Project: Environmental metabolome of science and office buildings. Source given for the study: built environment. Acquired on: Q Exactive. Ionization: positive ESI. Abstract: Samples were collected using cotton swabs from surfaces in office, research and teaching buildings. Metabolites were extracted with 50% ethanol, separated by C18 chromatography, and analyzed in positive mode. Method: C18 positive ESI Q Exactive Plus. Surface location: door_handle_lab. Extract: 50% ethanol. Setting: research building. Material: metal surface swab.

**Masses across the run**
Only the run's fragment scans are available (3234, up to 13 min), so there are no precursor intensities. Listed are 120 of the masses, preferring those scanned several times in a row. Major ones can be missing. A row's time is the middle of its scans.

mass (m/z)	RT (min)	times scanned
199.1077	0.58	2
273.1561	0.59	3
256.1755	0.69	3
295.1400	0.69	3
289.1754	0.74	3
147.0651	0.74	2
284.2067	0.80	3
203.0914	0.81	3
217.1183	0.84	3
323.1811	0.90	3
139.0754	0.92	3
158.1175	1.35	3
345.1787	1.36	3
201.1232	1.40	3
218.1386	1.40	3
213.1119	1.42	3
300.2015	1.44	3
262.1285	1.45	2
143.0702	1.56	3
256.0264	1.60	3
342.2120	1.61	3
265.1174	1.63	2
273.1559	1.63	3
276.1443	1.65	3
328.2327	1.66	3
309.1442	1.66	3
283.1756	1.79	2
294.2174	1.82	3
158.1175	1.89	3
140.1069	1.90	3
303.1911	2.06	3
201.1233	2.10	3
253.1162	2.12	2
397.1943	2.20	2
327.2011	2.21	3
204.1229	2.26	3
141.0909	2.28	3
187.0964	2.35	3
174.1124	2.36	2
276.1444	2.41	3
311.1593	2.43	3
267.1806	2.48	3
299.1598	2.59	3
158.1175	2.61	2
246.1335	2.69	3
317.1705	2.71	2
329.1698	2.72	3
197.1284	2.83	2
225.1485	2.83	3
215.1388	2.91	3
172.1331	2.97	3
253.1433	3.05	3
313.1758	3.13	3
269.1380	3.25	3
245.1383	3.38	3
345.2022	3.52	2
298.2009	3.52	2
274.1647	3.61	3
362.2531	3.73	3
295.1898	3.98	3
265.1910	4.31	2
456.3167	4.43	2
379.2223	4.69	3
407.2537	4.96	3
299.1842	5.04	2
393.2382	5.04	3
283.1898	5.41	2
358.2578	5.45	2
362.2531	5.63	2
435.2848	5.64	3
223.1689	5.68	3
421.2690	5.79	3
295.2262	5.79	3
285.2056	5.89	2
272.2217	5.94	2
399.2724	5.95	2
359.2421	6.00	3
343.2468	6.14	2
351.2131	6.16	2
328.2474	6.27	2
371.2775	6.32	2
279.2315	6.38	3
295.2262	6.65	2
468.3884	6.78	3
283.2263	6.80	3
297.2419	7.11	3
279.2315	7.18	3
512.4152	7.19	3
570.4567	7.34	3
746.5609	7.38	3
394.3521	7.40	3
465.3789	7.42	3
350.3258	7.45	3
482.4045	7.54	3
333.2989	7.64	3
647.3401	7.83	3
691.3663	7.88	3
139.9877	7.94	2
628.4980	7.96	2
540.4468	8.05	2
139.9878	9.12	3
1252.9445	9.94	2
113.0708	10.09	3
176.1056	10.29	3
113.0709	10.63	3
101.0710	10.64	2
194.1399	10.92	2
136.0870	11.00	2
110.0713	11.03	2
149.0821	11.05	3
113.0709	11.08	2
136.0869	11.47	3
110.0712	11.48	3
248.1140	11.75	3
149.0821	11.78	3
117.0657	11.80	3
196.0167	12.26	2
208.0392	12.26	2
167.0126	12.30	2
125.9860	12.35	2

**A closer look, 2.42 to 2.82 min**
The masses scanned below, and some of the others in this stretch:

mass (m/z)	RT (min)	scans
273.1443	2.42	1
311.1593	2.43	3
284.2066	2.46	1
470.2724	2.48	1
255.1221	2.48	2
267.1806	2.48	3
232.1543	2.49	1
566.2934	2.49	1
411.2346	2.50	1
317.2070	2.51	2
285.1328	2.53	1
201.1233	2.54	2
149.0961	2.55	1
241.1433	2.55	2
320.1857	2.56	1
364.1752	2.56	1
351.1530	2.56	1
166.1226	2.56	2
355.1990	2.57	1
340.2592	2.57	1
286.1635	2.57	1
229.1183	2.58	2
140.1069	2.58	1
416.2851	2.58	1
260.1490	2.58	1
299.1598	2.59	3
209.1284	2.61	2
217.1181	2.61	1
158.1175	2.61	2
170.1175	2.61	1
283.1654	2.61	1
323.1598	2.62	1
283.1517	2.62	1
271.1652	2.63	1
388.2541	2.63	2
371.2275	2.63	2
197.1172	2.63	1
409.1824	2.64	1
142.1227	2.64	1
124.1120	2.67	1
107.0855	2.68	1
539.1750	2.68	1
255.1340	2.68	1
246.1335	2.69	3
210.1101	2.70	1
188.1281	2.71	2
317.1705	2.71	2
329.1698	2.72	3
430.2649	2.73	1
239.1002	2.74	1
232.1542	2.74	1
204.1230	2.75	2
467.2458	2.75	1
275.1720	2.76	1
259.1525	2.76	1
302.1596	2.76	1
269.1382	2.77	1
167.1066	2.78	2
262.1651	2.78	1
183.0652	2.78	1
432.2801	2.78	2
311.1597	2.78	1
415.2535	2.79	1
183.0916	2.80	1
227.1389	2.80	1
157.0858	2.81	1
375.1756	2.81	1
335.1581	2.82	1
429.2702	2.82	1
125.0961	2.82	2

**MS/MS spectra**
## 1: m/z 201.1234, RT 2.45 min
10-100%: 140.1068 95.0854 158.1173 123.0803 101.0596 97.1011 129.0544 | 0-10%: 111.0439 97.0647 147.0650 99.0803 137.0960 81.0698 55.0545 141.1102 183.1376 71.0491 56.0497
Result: Ion formula C9H17N2O3+; adduct and structure open. Confidence 1.00.
Peak assignments: 158.1173 = C8H16NO2+; 140.1068 = C8H14NO+; 129.0544 = C6H9O3+; 123.0803 = C8H11O+; 111.0439 = C6H7O2+; 101.0596 = C5H9O2+; 99.0803 = C6H11O+; 97.1011 = C7H13+; 97.0647 = C6H9O+; 95.0854 = C7H11+; 81.0698 = C6H9+; 71.0491 = C4H7O+; 56.0497 = C3H6N+; 55.0545 = C4H7+

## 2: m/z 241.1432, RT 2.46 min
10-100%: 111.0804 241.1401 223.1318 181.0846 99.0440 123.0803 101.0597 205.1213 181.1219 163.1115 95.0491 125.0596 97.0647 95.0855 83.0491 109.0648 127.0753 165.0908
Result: Mass differences fit H2O to 223.1318, 2 H2O to 205.1213, C2H4O2 to 181.1219, C6H10O4 to 95.0855. Small ions: 163.1115 C11H15O+, 127.0753 C7H11O2+, 125.0596 C7H9O2+, 123.0803 C8H11O+, 111.0804 C7H11O+, 109.0648 C7H9O+, 101.0597 C5H9O2+, 99.0440 C5H7O2+, 97.0647 C6H9O+, 95.0855 C7H11+, 95.0491 C6H7O+, 83.0491 C5H7O+. No formula scored well. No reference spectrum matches.

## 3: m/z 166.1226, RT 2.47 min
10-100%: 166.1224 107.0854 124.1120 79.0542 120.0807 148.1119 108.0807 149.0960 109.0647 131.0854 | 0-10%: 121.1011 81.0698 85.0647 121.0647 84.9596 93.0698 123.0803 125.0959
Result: Ion formula C10H16NO+; adduct and structure open. Confidence 1.00.
Peak assignments: 166.1224 = precursor; 149.0960 = C10H13O+; 148.1119 = C10H14N+; 131.0854 = C10H11+; 125.0959 = C8H13O+; 124.1120 = C8H14N+; 123.0803 = C8H11O+; 121.1011 = C9H13+; 121.0647 = C8H9O+; 120.0807 = C8H10N+; 109.0647 = C7H9O+; 108.0807 = C7H10N+; 107.0854 = C8H11+; 93.0698 = C7H9+; 85.0647 = C5H9O+; 81.0698 = C6H9+; 79.0542 = C6H7+

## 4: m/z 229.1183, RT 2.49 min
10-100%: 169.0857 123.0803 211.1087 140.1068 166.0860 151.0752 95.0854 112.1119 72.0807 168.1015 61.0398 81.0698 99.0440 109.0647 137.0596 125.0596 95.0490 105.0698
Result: Ion C10H17N2O4+, likely [M+H]+ of C10H16N2O4; structure open. Confidence 0.92.
Ranked candidates for C10H16N2O4 [M+H]+: 5-butyl-5-(2-hydroxyethyl)-1,3-diazinane-2,4,6-trione, CCCCC1(CCO)C(=O)NC(=O)NC1=O: 0.08; 5-ethyl-5-(4-hydroxybutyl)-1,3-diazinane-2,4,6-trione, CCC1(CCCCO)C(=O)NC(=O)NC1=O: 0.06; something else: 0.86
Peak assignments: 169.0857 = C9H13O3+; 168.1015 = C9H14NO2+; 166.0860 = C9H12NO2+; 151.0752 = C9H11O2+; 140.1068 = C8H14NO+; 137.0596 = C8H9O2+; 125.0596 = C7H9O2+; 123.0803 = C8H11O+; 112.1119 = C7H14N+; 109.0647 = C7H9O+; 105.0698 = C8H9+; 99.0440 = C5H7O2+; 95.0854 = C7H11+; 95.0490 = C6H7O+; 81.0698 = C6H9+; 72.0807 = C4H10N+

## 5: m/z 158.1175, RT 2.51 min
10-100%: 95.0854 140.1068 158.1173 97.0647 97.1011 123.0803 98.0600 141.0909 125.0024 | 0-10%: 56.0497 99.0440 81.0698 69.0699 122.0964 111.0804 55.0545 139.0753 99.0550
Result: Ion formula C8H16NO2+; adduct and structure open. Confidence 0.99.
Peak assignments: 158.1173 = precursor; 141.0909 = C8H13O2+; 140.1068 = C8H14NO+; 123.0803 = C8H11O+; 122.0964 = C8H12N+; 111.0804 = C7H11O+; 99.0440 = C5H7O2+; 98.0600 = C5H8NO+; 97.1011 = C7H13+; 97.0647 = C6H9O+; 95.0854 = C7H11+; 81.0698 = C6H9+; 69.0699 = C5H9+; 56.0497 = C3H6N+; 55.0545 = C4H7+

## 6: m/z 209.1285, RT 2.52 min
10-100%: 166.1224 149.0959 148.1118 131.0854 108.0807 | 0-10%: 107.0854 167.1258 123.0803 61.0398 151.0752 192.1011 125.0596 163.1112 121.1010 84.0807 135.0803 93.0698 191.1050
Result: Ion formula probably C11H17N2O2+. Confidence 0.89.
Peak assignments: 166.1224 = C10H16NO+; 149.0959 = C10H13O+; 148.1118 = C10H14N+; 131.0854 = C10H11+; 123.0803 = C8H11O+; 108.0807 = C7H10N+; 107.0854 = C8H11+

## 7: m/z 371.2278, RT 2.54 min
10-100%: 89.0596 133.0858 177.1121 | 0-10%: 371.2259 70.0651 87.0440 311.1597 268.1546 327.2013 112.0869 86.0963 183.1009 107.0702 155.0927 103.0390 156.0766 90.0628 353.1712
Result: Likely Octaethylene glycol, OCCOCCOCCOCCOCCOCCOCCOCCO (C16H34O9, [M+H]+). Confidence 0.89. Class: Organooxygen compounds.
Ranked candidates for C16H34O9 [M+H]+: Octaethylene glycol, OCCOCCOCCOCCOCCOCCOCCOCCO: 0.89; something else: 0.11
Peak assignments: 371.2259 = precursor; 177.1121 = C8H17O4+; 133.0858 = C6H13O3+; 89.0596 = C4H9O2+; 87.0440 = C4H7O2+

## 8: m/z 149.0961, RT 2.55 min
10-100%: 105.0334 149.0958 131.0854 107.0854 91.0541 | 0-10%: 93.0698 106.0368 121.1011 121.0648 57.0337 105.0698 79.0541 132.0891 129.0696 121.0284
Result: Ion formula C10H13O+; adduct and structure open. Confidence 1.00.
Peak assignments: 149.0958 = precursor; 131.0854 = C10H11+; 121.1011 = C9H13+; 121.0648 = C8H9O+; 107.0854 = C8H11+; 105.0698 = C8H9+; 105.0334 = C7H5O+; 93.0698 = C7H9+; 91.0541 = C7H7+; 57.0337 = C3H5O+

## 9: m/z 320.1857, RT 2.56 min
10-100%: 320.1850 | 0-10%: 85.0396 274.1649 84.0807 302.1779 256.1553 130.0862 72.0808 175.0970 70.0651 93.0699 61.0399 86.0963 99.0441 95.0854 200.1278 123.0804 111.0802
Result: Small ions: 130.0862 C6H12NO2+, 123.0804 C8H11O+, 111.0802 C7H11O+, 99.0441 C5H7O2+, 95.0854 C7H11+, 93.0699 C7H9+, 86.0963 C5H12N+, 85.0396 C3H5N2O+, 84.0807 C5H10N+, 72.0808 C4H10N+, 70.0651 C4H8N+. Often a marker: 86.0963 (leucine or isoleucine immonium), 84.0807 (lysine or pipecolate immonium), 70.0651 (proline immonium); isomers are possible. No formula scored well. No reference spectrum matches.

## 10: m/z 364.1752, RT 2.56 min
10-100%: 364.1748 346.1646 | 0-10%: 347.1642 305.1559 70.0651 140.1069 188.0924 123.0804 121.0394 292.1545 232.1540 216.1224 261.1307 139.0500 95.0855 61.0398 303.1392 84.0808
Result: Ion formula probably C19H26NO6+. Confidence 0.77.
Ranked candidates for C19H25NO6 [M+H]+: longanine, COc1ccc2c(c1O)C13CCN(C)C14CC2OC4(O)C(OC)C(O)C3: 0.17; something else: 0.83
Peak assignments: 364.1748 = precursor; 346.1646 = C19H24NO5+; 292.1545 = C16H22NO4+; 232.1540 = C11H22NO4+; 216.1224 = C10H18NO4+; 188.0924 = C8H14NO4+; 140.1069 = C8H14NO+; 123.0804 = C8H11O+; 95.0855 = C7H11+; 84.0808 = C5H10N+; 70.0651 = C4H8N+

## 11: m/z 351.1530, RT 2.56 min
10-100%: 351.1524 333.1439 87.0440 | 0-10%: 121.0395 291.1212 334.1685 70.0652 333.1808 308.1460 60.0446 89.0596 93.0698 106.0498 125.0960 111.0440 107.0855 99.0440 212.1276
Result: Ion formula probably C15H24N2NaO6+. Another ion of the same compound would help confirm this. Confidence 0.70.
Peak assignments: 351.1524 = precursor; 308.1460 = C14H23NNaO5+; 212.1276 = C11H18NO3+; 125.0960 = C8H13O+; 121.0395 = C6H5N2O+; 111.0440 = C6H7O2+; 107.0855 = C8H11+; 106.0498 = C3H8NO3+; 99.0440 = C5H7O2+; 93.0698 = C7H9+; 89.0596 = C4H9O2+; 87.0440 = C4H7O2+; 70.0652 = C4H8N+; 60.0446 = C2H6NO+

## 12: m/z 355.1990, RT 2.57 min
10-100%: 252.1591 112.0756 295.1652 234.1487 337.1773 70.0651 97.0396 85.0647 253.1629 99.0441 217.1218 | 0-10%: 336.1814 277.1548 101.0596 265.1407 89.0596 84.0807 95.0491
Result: Small ions: 112.0756 C6H10NO+, 101.0596 C5H9O2+, 99.0441 C5H7O2+, 97.0396 C4H5N2O+, 95.0491 C6H7O+, 89.0596 C4H9O2+, 85.0647 C5H9O+, 84.0807 C5H10N+, 70.0651 C4H8N+. Often a marker: 70.0651 (proline immonium); isomers are possible. No formula scored well. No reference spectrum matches.

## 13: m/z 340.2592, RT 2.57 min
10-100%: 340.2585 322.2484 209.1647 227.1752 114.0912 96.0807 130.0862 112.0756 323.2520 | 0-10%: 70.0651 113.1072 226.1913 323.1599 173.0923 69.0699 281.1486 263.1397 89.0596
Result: Ion formula C18H34N3O3+; adduct and structure open. Confidence 0.98.
Peak assignments: 340.2585 = precursor; 322.2484 = C18H32N3O2+; 227.1752 = C12H23N2O2+; 226.1913 = C12H24N3O+; 209.1647 = C12H21N2O+; 173.0923 = C7H13N2O3+; 130.0862 = C6H12NO2+; 114.0912 = C6H12NO+; 113.1072 = C6H13N2+; 112.0756 = C6H10NO+; 96.0807 = C6H10N+; 70.0651 = C4H8N+; 69.0699 = C5H9+

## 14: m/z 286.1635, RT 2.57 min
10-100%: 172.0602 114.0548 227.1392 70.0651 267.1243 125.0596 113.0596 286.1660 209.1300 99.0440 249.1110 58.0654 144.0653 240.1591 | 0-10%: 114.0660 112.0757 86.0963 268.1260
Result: Ion C14H24NO5+, likely [M+H]+ of C14H23NO5; structure open. Confidence 0.81. Class: Carboxylic acids and derivatives. This scan alone may not settle the call.
Peak assignments: 286.1660 = precursor; 240.1591 = C13H22NO3+; 172.0602 = C7H10NO4+; 144.0653 = C6H10NO3+; 125.0596 = C7H9O2+; 114.0548 = C5H8NO2+; 113.0596 = C6H9O2+; 112.0757 = C6H10NO+; 99.0440 = C5H7O2+; 86.0963 = C5H12N+; 70.0651 = C4H8N+; 58.0654 = C3H8N+

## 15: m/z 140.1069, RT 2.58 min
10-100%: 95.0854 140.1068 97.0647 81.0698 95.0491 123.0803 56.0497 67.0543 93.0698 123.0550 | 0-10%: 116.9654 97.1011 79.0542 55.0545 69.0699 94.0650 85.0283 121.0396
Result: Ion formula C8H14NO+; adduct and structure open. Confidence 1.00.
Peak assignments: 140.1068 = precursor; 123.0803 = C8H11O+; 97.1011 = C7H13+; 97.0647 = C6H9O+; 95.0854 = C7H11+; 95.0491 = C6H7O+; 94.0650 = C6H8N+; 93.0698 = C7H9+; 81.0698 = C6H9+; 79.0542 = C6H7+; 69.0699 = C5H9+; 67.0543 = C5H7+; 56.0497 = C3H6N+; 55.0545 = C4H7+

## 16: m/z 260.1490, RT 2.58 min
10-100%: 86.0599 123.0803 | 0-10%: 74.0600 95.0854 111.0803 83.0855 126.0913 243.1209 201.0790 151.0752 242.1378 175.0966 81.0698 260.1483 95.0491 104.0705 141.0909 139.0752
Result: Ion formula C12H22NO5+; adduct and structure open. Confidence 1.00. Class: Carboxylic acids and derivatives.
Peak assignments: 260.1483 = precursor; 242.1378 = C12H20NO4+; 175.0966 = C8H15O4+; 151.0752 = C9H11O2+; 141.0909 = C8H13O2+; 139.0752 = C8H11O2+; 126.0913 = C7H12NO+; 123.0803 = C8H11O+; 111.0803 = C7H11O+; 104.0705 = C4H10NO2+; 95.0854 = C7H11+; 95.0491 = C6H7O+; 86.0599 = C4H8NO+; 83.0855 = C6H11+; 81.0698 = C6H9+; 74.0600 = C3H8NO+

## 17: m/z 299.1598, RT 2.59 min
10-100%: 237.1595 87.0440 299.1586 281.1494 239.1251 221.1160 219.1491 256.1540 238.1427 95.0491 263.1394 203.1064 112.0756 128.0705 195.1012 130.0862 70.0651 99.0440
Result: Ion formula probably C14H23N2O5+. Confidence 0.87.
Peak assignments: 299.1586 = precursor; 281.1494 = C14H21N2O4+; 263.1394 = C14H19N2O3+; 256.1540 = C13H22NO4+; 238.1427 = C13H20NO3+; 237.1595 = C13H21N2O2+; 219.1491 = C13H19N2O+; 203.1064 = C13H15O2+; 195.1012 = C11H15O3+; 130.0862 = C6H12NO2+; 128.0705 = C6H10NO2+; 112.0756 = C6H10NO+; 99.0440 = C5H7O2+; 95.0491 = C6H7O+; 87.0440 = C4H7O2+; 70.0651 = C4H8N+

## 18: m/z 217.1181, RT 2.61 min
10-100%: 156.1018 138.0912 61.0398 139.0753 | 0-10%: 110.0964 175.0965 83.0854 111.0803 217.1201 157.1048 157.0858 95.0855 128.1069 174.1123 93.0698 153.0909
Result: Ion C9H17N2O4+, likely [M+H]+ of C9H16N2O4; structure open. Confidence 0.99.
Ranked candidates for C9H16N2O4 [M+H]+: NC(=O)NC(=O)CCCCCCC(=O)O (in silico): 0.21; something else: 0.79
Peak assignments: 217.1201 = precursor; 175.0965 = C8H15O4+; 156.1018 = C8H14NO2+; 139.0753 = C8H11O2+; 138.0912 = C8H12NO+; 111.0803 = C7H11O+; 110.0964 = C7H12N+; 83.0854 = C6H11+

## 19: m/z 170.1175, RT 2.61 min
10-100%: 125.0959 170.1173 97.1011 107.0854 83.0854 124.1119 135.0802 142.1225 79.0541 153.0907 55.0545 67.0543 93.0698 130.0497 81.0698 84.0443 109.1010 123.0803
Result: Ion formula C9H16NO2+; adduct and structure open. Confidence 1.00.
Peak assignments: 170.1173 = precursor; 153.0907 = C9H13O2+; 142.1225 = C8H16NO+; 135.0802 = C9H11O+; 125.0959 = C8H13O+; 124.1119 = C8H14N+; 123.0803 = C8H11O+; 109.1010 = C8H13+; 107.0854 = C8H11+; 97.1011 = C7H13+; 93.0698 = C7H9+; 84.0443 = C4H6NO+; 83.0854 = C6H11+; 81.0698 = C6H9+; 79.0541 = C6H7+; 67.0543 = C5H7+; 55.0545 = C4H7+

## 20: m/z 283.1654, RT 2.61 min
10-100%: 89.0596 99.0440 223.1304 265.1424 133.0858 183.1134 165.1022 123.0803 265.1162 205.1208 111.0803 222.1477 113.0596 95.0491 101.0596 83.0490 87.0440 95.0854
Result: Ion formula probably C14H23N2O4+. This spectrum alone may not be enough to confirm it. Confidence 0.64.
Peak assignments: 222.1477 = C13H20NO2+; 183.1134 = C9H15N2O2+; 165.1022 = C9H13N2O+; 123.0803 = C8H11O+; 113.0596 = C6H9O2+; 111.0803 = C7H11O+; 101.0596 = C5H9O2+; 99.0440 = C5H7O2+; 95.0854 = C7H11+; 95.0491 = C6H7O+; 87.0440 = C4H7O2+; 83.0490 = C5H7O+

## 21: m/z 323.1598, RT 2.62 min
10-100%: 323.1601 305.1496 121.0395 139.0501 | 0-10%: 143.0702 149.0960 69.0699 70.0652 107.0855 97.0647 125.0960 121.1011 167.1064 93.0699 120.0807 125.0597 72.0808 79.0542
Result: Ion C16H23N2O5+, likely [M+H]+ of C16H22N2O5; structure open. Confidence 0.90.
Peak assignments: 323.1601 = precursor; 305.1496 = C16H21N2O4+; 167.1064 = C10H15O2+; 149.0960 = C10H13O+; 143.0702 = C7H11O3+; 139.0501 = C6H7N2O2+; 125.0960 = C8H13O+; 125.0597 = C7H9O2+; 121.1011 = C9H13+; 121.0395 = C6H5N2O+; 120.0807 = C8H10N+; 107.0855 = C8H11+; 97.0647 = C6H9O+; 93.0699 = C7H9+; 79.0542 = C6H7+; 72.0808 = C4H10N+; 70.0652 = C4H8N+; 69.0699 = C5H9+

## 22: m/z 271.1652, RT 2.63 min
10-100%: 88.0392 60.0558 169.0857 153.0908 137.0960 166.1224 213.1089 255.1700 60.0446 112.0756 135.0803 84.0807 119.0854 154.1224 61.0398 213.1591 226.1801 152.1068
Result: Small ions: 166.1224 C10H16NO+, 154.1224 C9H16NO+, 152.1068 C9H14NO+, 137.0960 C9H13O+, 135.0803 C9H11O+, 119.0854 C9H11+, 112.0756 C6H10NO+, 88.0392 C3H6NO2+, 84.0807 C5H10N+, 60.0446 C2H6NO+. No formula scored well. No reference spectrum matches.

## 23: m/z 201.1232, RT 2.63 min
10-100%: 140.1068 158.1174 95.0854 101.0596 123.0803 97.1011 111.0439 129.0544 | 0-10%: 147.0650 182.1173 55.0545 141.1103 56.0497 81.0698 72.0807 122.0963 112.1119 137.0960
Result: Ion formula C9H17N2O3+; adduct and structure open. Confidence 1.00.
Peak assignments: 158.1174 = C8H16NO2+; 140.1068 = C8H14NO+; 129.0544 = C6H9O3+; 123.0803 = C8H11O+; 111.0439 = C6H7O2+; 101.0596 = C5H9O2+; 97.1011 = C7H13+; 95.0854 = C7H11+; 81.0698 = C6H9+; 72.0807 = C4H10N+; 56.0497 = C3H6N+; 55.0545 = C4H7+

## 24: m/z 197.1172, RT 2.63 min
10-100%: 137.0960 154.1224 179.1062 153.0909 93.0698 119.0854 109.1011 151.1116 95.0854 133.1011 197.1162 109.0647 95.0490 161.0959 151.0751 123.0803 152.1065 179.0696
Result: Ion formula C11H17O3+; adduct and structure open. Confidence 1.00.
Peak assignments: 197.1162 = precursor; 179.1062 = C11H15O2+; 161.0959 = C11H13O+; 153.0909 = C9H13O2+; 151.1116 = C10H15O+; 151.0751 = C9H11O2+; 137.0960 = C9H13O+; 133.1011 = C10H13+; 123.0803 = C8H11O+; 119.0854 = C9H11+; 109.1011 = C8H13+; 109.0647 = C7H9O+; 95.0854 = C7H11+; 95.0490 = C6H7O+; 93.0698 = C7H9+

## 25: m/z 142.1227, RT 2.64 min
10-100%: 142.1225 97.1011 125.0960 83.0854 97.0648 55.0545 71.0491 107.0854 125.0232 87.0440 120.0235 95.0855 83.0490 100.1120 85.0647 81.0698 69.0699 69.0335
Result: Ion formula probably C8H16NO+. May be an in-source fragment. Confidence 0.81.
Peak assignments: 142.1225 = precursor; 125.0960 = C8H13O+; 107.0854 = C8H11+; 100.1120 = C6H14N+; 97.1011 = C7H13+; 97.0648 = C6H9O+; 95.0855 = C7H11+; 85.0647 = C5H9O+; 83.0854 = C6H11+; 83.0490 = C5H7O+; 81.0698 = C6H9+; 71.0491 = C4H7O+; 69.0699 = C5H9+; 69.0335 = C4H5O+; 55.0545 = C4H7+

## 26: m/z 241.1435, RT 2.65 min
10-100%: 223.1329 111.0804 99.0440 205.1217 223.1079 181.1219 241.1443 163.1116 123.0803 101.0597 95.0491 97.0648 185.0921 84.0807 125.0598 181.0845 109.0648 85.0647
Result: Formula only (level 4): C13H20O4, [M+H]+.
Peak assignments: 241.1443 = precursor; 223.1329 = C13H19O3+; 205.1217 = C13H17O2+; 181.1219 = C11H17O2+; 163.1116 = C11H15O+; 125.0598 = C7H9O2+; 123.0803 = C8H11O+; 111.0804 = C7H11O+; 109.0648 = C7H9O+; 101.0597 = C5H9O2+; 99.0440 = C5H7O2+; 97.0648 = C6H9O+; 95.0491 = C6H7O+; 85.0647 = C5H9O+

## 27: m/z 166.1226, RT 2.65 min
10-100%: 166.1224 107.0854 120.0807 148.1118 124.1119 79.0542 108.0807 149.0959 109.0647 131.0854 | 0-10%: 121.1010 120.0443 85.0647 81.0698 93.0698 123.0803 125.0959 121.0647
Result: Ion formula C10H16NO+; adduct and structure open. Confidence 1.00.
Peak assignments: 166.1224 = precursor; 149.0959 = C10H13O+; 148.1118 = C10H14N+; 131.0854 = C10H11+; 125.0959 = C8H13O+; 124.1119 = C8H14N+; 123.0803 = C8H11O+; 121.1010 = C9H13+; 121.0647 = C8H9O+; 120.0807 = C8H10N+; 109.0647 = C7H9O+; 108.0807 = C7H10N+; 107.0854 = C8H11+; 93.0698 = C7H9+; 85.0647 = C5H9O+; 81.0698 = C6H9+; 79.0542 = C6H7+

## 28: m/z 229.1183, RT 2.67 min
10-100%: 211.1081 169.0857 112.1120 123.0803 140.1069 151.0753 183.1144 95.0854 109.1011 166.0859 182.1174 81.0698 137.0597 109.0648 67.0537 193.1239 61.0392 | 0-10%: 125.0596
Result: Ion formula C10H17N2O4+; adduct and structure open. Confidence 1.00.
Peak assignments: 211.1081 = C10H15N2O3+; 169.0857 = C9H13O3+; 166.0859 = C9H12NO2+; 151.0753 = C9H11O2+; 140.1069 = C8H14NO+; 137.0597 = C8H9O2+; 125.0596 = C7H9O2+; 123.0803 = C8H11O+; 112.1120 = C7H14N+; 109.1011 = C8H13+; 109.0648 = C7H9O+; 95.0854 = C7H11+; 81.0698 = C6H9+; 67.0537 = C5H7+

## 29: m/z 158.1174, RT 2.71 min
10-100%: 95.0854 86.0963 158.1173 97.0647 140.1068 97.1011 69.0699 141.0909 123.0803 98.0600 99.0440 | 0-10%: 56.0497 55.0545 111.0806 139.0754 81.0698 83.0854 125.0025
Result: Ion formula C8H16NO2+; adduct and structure open. May be an in-source fragment. Confidence 0.99.
Peak assignments: 158.1173 = precursor; 141.0909 = C8H13O2+; 140.1068 = C8H14NO+; 123.0803 = C8H11O+; 111.0806 = C7H11O+; 99.0440 = C5H7O2+; 98.0600 = C5H8NO+; 97.1011 = C7H13+; 97.0647 = C6H9O+; 95.0854 = C7H11+; 86.0963 = C5H12N+; 83.0854 = C6H11+; 81.0698 = C6H9+; 69.0699 = C5H9+; 56.0497 = C3H6N+; 55.0545 = C4H7+

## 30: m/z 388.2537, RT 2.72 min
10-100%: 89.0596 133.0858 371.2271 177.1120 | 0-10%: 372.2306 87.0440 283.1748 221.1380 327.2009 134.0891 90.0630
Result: Appears at about the same time as scan 7, and together they fit one molecule, C16H34O9, as [M+H]+ there and [M+NH4]+ here. Octaethylene glycol, OCCOCCOCCOCCOCCOCCOCCOCCO; C16H34O9, [M+NH4]+. No standard was run. Confidence 0.91. Class: Organooxygen compounds.
Ranked candidates for C16H34O9 [M+NH4]+: Octaethylene glycol, OCCOCCOCCOCCOCCOCCOCCOCCO: 0.91; something else: 0.09
Peak assignments: 371.2271 = C16H35O9+; 177.1120 = C8H17O4+; 133.0858 = C6H13O3+; 89.0596 = C4H9O2+

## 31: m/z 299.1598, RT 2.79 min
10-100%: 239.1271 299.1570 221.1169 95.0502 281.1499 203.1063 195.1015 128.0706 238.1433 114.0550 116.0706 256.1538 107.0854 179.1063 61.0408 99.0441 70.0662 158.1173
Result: Mass differences fit H2O to 281.1499, HNCO to 256.1538. Small ions: 158.1173 C8H16NO2+, 128.0706 C6H10NO2+, 116.0706 C5H10NO2+, 114.0550 C5H8NO2+, 107.0854 C8H11+, 99.0441 C5H7O2+. No formula scored well. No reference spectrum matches.

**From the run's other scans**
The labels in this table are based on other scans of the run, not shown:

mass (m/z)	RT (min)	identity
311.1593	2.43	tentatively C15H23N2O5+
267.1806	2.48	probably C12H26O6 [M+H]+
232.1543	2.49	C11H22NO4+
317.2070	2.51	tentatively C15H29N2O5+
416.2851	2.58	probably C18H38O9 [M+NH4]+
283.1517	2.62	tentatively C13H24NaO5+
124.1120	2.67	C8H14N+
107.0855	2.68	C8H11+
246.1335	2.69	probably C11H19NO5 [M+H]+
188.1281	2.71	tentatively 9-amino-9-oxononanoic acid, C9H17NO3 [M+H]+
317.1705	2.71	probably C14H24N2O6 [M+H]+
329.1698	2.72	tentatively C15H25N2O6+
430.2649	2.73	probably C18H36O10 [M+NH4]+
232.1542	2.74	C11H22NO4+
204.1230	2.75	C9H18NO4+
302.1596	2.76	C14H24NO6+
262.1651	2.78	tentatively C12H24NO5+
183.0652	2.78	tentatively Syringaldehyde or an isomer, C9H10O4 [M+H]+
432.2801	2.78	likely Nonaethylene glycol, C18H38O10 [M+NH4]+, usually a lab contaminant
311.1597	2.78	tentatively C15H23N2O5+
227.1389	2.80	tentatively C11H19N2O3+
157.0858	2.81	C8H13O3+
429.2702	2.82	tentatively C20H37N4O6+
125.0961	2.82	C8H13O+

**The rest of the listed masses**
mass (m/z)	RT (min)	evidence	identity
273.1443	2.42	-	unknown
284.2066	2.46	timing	probably [M+NH4]+ of the molecule that gives 267.1806 (C12H26O6)
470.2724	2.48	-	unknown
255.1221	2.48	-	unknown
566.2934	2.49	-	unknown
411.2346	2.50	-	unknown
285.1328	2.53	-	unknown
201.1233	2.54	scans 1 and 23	C9H17N2O3+
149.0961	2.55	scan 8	C10H13O+
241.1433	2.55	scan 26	probably C13H20O4 [M+H]+
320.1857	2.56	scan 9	unknown
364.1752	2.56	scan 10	tentatively C19H26NO6+
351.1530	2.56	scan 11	tentatively C15H24N2NaO6+
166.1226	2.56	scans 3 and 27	C10H16NO+
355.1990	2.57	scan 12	unknown
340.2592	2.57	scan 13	C18H34N3O3+
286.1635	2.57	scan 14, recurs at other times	probably C14H23NO5 [M+H]+ (perhaps background, or a peak's tail)
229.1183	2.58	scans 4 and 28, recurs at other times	probably C10H16N2O4 [M+H]+ (perhaps background, or a peak's tail)
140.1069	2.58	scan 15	C8H14NO+
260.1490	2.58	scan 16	C12H22NO5+
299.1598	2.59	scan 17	tentatively C14H23N2O5+
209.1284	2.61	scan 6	tentatively C11H17N2O2+
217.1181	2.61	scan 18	probably C9H16N2O4 [M+H]+
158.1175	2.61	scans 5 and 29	C8H16NO2+
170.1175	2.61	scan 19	C9H16NO2+
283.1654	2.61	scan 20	tentatively C14H23N2O4+
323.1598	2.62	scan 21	probably C16H22N2O5 [M+H]+
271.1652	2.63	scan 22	unknown
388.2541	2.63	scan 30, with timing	probably [M+NH4]+ of the molecule that gives 371.2275 (likely Octaethylene glycol), usually a lab contaminant
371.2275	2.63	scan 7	likely Octaethylene glycol, C16H34O9 [M+H]+, usually a lab contaminant
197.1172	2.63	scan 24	C11H17O3+
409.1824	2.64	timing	probably [M+K]+ of the molecule that gives 371.2275 (likely Octaethylene glycol), usually a lab contaminant
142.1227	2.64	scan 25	tentatively C8H16NO+
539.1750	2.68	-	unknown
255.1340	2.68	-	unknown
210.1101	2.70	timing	probably [M+Na]+ of the molecule that gives 188.1281 (tentatively 9-amino-9-oxononanoic acid)
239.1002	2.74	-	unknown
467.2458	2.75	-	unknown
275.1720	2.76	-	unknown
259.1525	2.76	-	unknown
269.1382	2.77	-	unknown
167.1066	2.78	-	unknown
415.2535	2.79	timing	probably [M+H]+ of the molecule that gives 432.2801 (likely Nonaethylene glycol), usually a lab contaminant
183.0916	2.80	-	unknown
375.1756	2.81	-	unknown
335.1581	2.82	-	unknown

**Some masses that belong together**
- At 2.48 min, 2 masses probably come from one molecule, C12H26O6: 267.1806 [M+H]+ and 284.2066 [M+NH4]+.
- At 2.63 min, 3 masses probably come from one molecule, likely Octaethylene glycol (C16H34O9), usually a lab contaminant: 371.2275 [M+H]+, 388.2541 [M+NH4]+ and 409.1824 [M+K]+.
- At 2.71 min, 2 masses probably come from one molecule, tentatively 9-amino-9-oxononanoic acid (C9H17NO3): 188.1281 [M+H]+ and 210.1101 [M+Na]+.
- At 2.78 min, 2 masses probably come from one molecule, likely Nonaethylene glycol (C18H38O10), usually a lab contaminant: 432.2801 [M+NH4]+ and 415.2535 [M+H]+.